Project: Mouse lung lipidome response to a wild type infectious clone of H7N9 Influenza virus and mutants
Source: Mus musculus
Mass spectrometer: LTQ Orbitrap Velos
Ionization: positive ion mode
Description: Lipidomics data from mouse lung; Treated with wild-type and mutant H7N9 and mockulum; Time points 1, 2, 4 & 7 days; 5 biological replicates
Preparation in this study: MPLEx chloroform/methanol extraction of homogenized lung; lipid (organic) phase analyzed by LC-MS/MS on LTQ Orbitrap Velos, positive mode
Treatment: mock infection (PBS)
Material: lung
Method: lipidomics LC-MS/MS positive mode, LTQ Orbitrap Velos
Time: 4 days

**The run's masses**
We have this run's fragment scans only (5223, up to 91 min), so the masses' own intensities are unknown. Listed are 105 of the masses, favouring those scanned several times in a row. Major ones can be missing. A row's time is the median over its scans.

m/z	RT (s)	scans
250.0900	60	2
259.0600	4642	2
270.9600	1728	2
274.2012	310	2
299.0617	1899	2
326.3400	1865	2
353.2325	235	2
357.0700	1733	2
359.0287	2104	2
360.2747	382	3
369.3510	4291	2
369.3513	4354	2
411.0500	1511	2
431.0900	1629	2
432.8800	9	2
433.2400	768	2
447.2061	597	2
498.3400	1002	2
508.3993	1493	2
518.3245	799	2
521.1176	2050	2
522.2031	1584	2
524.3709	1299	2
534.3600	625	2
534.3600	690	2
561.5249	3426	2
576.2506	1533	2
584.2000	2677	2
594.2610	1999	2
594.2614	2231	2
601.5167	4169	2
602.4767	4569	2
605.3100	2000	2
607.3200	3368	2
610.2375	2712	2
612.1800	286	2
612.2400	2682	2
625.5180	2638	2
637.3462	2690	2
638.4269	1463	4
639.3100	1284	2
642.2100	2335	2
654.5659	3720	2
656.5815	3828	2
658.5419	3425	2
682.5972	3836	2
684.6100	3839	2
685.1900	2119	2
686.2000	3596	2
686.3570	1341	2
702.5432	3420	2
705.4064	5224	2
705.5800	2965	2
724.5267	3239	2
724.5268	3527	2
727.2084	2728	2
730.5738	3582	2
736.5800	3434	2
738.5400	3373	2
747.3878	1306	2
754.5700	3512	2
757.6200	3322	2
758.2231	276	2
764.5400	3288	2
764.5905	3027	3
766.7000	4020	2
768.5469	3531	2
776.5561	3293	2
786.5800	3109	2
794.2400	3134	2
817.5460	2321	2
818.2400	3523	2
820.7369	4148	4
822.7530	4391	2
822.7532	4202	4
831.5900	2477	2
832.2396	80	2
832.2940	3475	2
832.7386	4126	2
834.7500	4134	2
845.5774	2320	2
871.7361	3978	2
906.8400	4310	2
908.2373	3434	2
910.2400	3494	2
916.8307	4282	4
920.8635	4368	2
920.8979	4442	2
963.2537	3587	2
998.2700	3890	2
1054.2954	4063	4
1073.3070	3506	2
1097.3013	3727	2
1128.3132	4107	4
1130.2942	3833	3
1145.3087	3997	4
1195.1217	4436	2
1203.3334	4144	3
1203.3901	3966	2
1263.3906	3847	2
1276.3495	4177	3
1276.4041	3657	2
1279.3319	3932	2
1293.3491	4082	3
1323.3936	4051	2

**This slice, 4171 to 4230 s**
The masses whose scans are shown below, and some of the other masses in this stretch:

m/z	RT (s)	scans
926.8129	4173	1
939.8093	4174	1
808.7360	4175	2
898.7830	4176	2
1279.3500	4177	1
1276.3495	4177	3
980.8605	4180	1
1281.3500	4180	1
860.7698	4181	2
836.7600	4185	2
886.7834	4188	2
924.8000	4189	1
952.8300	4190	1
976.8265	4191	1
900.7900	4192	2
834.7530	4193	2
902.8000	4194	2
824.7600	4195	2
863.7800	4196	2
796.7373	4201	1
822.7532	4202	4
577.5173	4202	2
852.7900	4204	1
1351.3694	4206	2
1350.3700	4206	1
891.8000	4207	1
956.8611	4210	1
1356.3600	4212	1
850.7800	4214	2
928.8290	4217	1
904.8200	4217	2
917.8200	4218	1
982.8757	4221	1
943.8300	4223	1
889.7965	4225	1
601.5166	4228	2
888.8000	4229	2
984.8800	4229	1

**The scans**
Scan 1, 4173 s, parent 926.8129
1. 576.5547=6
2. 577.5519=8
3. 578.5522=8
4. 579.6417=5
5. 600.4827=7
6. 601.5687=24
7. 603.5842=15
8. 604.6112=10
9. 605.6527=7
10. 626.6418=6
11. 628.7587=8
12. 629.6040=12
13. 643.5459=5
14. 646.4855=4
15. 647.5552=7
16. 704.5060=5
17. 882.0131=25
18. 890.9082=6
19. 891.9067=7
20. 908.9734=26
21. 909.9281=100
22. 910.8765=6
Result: Best ion formula, uncertain: C59H108NO6+. Some main peaks are unassigned, so the spectrum may be mixed.

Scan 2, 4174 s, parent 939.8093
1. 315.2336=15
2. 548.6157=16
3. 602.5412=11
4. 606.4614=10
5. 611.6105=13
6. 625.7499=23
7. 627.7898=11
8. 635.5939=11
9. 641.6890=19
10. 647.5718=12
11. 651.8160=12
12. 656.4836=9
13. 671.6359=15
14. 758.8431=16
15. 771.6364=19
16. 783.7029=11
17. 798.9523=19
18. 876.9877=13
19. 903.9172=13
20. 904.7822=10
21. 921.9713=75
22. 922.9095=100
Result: Composition C59H107N2O6+; not identified further. Another ion of the same compound would help confirm this.

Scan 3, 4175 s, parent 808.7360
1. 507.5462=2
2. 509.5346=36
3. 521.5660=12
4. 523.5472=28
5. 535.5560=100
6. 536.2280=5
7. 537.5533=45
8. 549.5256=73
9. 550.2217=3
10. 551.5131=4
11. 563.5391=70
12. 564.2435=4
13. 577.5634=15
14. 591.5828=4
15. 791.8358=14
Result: Composition C50H98NO6+; not identified further. This scan alone may not settle the call.

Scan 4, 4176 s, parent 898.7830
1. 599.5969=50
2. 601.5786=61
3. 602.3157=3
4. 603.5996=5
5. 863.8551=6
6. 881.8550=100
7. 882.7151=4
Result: Composition C57H104NO6+; not identified further. Class: Glycerolipids. This scan alone may not settle the call.
Peak formulas, by exact mass:
601.5786 C37H77O5+
599.5969 C38H79O4+

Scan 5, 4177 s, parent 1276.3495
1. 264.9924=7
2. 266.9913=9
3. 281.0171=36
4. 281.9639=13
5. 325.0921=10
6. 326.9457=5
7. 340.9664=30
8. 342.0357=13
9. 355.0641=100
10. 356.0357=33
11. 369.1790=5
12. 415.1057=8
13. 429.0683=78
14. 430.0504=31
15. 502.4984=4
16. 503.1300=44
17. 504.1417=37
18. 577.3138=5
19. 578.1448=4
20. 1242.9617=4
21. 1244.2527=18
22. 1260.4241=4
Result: Likely siloxane background ion. This scan alone may not settle the call.

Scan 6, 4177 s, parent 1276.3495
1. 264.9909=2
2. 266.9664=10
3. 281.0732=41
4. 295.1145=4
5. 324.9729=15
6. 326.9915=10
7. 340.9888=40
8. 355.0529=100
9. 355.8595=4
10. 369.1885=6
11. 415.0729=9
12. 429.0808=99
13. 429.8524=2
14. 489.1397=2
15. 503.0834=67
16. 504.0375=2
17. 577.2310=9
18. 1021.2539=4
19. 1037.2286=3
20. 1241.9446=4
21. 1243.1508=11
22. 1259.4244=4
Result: Likely siloxane background ion. This scan alone may not settle the call.

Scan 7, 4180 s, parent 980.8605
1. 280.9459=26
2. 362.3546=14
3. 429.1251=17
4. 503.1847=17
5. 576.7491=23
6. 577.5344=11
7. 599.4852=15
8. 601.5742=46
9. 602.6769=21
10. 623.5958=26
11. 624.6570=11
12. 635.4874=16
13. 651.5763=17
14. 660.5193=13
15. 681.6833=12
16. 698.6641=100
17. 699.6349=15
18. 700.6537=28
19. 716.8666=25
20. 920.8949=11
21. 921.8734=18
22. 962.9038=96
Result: Best ion formula, uncertain: C63H114NO6+.

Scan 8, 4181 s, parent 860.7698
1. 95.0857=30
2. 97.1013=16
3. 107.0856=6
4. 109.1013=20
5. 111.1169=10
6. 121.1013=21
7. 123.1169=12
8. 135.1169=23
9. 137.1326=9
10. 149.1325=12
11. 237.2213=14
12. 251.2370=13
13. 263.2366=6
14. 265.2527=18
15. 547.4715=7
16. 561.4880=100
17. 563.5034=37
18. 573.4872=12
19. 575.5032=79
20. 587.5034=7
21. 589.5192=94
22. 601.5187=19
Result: Lipid: TG 51:3 (C54H98O6, [M+NH4]+).
Peak formulas, by exact mass:
601.5187 C39H69O4+
589.5192 C38H69O4+
587.5034 C38H67O4+
575.5032 C37H67O4+
573.4872 C37H65O4+
563.5034 C36H67O4+
561.4880 C36H65O4+
547.4715 C35H63O4+
265.2527 C18H33O+
263.2366 C18H31O+
251.2370 C17H31O+
237.2213 C16H29O+
149.1325 C11H17+
137.1326 C10H17+
135.1169 C10H15+
123.1169 C9H15+
121.1013 C9H13+
111.1169 C8H15+
109.1013 C8H13+
107.0856 C8H11+
97.1013 C7H13+
95.0857 C7H11+

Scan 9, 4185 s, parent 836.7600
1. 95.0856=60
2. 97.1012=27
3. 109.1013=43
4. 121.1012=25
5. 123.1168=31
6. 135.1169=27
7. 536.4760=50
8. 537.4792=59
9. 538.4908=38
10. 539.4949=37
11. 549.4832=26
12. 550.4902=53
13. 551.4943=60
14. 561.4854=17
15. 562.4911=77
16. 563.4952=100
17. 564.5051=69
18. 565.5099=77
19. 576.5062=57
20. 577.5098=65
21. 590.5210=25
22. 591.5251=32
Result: Best ion formula, uncertain: C52H100NO6+. What was isolated is the M+2 isotope of that ion.

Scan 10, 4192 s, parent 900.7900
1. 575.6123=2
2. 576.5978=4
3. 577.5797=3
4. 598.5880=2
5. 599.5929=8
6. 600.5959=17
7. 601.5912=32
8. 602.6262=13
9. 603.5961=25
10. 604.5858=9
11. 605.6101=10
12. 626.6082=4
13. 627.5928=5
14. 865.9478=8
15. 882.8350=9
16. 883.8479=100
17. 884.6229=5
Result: Best ion formula, uncertain: C57H104NO6+. What was isolated is the M+2 isotope of that ion.

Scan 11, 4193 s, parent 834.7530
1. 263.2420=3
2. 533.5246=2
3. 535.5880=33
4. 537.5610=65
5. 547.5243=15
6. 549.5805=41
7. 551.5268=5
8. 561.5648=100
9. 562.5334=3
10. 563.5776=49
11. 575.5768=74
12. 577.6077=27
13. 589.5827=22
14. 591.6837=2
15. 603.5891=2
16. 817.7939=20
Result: Best ion formula, uncertain: C52H100NO6+.

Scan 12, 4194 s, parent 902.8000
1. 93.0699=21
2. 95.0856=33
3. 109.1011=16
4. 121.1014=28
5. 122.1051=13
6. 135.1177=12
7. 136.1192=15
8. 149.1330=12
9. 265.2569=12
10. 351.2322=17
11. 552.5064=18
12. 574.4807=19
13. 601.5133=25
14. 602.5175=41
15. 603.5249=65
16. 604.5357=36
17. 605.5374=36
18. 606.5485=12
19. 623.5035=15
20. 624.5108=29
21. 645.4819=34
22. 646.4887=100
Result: Small ions: 149.1330 C11H17+, 135.1177 C10H15+, 121.1014 C9H13+, 109.1011 C8H13+, 95.0856 C7H11+, 93.0699 C7H9+.

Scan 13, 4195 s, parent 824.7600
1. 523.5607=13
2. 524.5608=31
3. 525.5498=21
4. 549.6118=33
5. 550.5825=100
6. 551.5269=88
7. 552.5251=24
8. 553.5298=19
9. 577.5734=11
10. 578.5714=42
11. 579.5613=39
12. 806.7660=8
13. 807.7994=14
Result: Best ion formula, uncertain: C51H100NO6+. What was isolated is the M+2 isotope of that ion.

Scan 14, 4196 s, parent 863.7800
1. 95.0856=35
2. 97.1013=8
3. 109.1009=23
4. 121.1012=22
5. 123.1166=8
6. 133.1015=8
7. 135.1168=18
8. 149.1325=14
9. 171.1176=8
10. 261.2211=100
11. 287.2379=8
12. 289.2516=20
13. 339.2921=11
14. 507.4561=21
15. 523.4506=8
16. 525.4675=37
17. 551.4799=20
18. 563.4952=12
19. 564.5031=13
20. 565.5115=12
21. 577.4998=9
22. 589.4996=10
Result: Small ions: 171.1176 C13H15+, 149.1325 C11H17+, 135.1168 C10H15+, 133.1015 C10H13+, 123.1166 C9H15+, 121.1012 C9H13+, 109.1009 C8H13+, 97.1013 C7H13+, 95.0856 C7H11+.

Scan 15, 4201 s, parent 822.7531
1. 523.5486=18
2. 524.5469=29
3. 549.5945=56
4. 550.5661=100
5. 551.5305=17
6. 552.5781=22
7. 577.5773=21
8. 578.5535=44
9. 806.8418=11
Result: Best ion formula, uncertain: C51H100NO6+.
Peak formulas, by exact mass:
578.5535 C37H72NO3+
549.5945 C38H77O+

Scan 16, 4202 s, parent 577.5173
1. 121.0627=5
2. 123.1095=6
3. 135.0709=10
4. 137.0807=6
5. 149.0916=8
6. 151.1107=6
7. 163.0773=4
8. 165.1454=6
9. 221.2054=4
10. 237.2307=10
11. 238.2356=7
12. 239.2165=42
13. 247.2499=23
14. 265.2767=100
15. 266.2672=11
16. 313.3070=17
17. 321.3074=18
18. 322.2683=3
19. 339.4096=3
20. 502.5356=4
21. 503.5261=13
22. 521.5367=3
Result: Composition C37H69O4+; not identified further. This scan alone may not settle the call.

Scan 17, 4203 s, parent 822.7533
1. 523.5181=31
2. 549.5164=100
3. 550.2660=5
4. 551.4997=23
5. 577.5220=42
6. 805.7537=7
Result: Best ion formula, uncertain: C51H100NO6+. This scan alone may not settle the call.

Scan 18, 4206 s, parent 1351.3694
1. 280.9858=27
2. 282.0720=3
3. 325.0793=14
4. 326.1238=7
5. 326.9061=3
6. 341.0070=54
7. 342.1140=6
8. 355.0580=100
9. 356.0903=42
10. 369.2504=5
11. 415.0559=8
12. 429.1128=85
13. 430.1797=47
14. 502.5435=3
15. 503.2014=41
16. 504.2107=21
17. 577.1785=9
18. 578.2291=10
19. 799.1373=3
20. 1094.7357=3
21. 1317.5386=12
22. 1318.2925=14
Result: Likely siloxane background ion. This scan alone may not settle the call.

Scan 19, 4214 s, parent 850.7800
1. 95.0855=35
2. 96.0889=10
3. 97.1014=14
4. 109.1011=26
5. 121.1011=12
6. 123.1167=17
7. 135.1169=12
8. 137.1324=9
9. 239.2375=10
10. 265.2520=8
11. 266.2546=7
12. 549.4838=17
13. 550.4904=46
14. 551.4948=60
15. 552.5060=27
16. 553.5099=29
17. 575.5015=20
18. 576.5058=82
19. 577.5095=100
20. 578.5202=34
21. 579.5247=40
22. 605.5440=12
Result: Best ion formula, uncertain: C53H102NO6+. What was isolated is the M+2 isotope of that ion.

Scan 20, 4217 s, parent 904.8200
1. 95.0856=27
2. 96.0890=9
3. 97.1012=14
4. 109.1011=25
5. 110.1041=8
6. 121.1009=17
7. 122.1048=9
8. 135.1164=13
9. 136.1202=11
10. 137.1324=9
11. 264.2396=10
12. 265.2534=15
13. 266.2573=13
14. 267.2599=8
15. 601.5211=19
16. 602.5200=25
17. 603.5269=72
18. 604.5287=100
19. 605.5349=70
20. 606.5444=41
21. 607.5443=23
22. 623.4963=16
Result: Best ion formula, uncertain: C57H108NO6+. What was isolated is the M+2 isotope of that ion.

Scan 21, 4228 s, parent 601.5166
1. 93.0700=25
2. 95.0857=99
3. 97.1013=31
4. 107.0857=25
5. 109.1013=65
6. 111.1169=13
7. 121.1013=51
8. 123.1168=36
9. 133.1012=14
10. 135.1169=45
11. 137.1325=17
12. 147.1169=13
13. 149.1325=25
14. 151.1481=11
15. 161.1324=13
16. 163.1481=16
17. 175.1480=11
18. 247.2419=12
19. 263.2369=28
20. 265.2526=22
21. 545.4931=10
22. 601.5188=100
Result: C39H69O4+; most likely C39H70O5 as [M+H-H2O]+. No structure assigned.
Peak formulas, by exact mass:
601.5188 precursor
545.4931 C36H65O3+ (C3H4O lost)
265.2526 C18H33O+
263.2369 C18H31O+
247.2419 C18H31+
175.1480 C13H19+
163.1481 C12H19+
161.1324 C12H17+
151.1481 C11H19+
149.1325 C11H17+
147.1169 C11H15+
137.1325 C10H17+
135.1169 C10H15+
133.1012 C10H13+
123.1168 C9H15+
121.1013 C9H13+
111.1169 C8H15+
109.1013 C8H13+
107.0857 C8H11+
97.1013 C7H13+
95.0857 C7H11+
93.0700 C7H9+

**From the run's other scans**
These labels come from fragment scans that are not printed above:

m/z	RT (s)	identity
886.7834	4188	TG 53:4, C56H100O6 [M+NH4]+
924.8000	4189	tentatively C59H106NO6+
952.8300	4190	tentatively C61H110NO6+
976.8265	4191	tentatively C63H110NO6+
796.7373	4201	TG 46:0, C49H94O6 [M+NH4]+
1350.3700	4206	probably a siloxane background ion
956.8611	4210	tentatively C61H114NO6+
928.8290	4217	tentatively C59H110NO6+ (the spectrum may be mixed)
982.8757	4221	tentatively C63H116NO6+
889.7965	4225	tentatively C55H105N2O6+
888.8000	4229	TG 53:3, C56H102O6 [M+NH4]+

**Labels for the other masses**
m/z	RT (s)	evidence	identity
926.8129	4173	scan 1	tentatively C59H108NO6+ (the spectrum may be mixed)
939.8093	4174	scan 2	probably C59H107N2O6+
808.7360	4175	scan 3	probably C50H98NO6+
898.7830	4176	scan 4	probably C57H104NO6+
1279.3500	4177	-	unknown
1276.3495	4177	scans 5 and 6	probably a siloxane background ion
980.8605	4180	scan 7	tentatively C63H114NO6+
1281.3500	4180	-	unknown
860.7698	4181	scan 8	TG 51:3, C54H98O6 [M+NH4]+
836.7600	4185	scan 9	perhaps an isotope peak of C52H100NO6+
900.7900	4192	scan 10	perhaps an isotope peak of C57H104NO6+
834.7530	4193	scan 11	tentatively C52H100NO6+
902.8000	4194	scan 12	unknown
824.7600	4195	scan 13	perhaps an isotope peak of C51H100NO6+
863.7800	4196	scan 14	unknown
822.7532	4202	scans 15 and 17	tentatively C51H100NO6+
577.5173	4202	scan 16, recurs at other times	probably C37H69O4+ (perhaps background, or a peak's tail)
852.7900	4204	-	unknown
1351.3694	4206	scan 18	probably a siloxane background ion
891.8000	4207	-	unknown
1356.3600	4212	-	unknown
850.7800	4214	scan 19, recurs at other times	perhaps an isotope peak of C53H102NO6+ (perhaps background, or a peak's tail)
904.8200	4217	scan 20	perhaps an isotope peak of C57H108NO6+
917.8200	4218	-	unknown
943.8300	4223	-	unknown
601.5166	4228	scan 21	probably C39H70O5 [M+H-H2O]+
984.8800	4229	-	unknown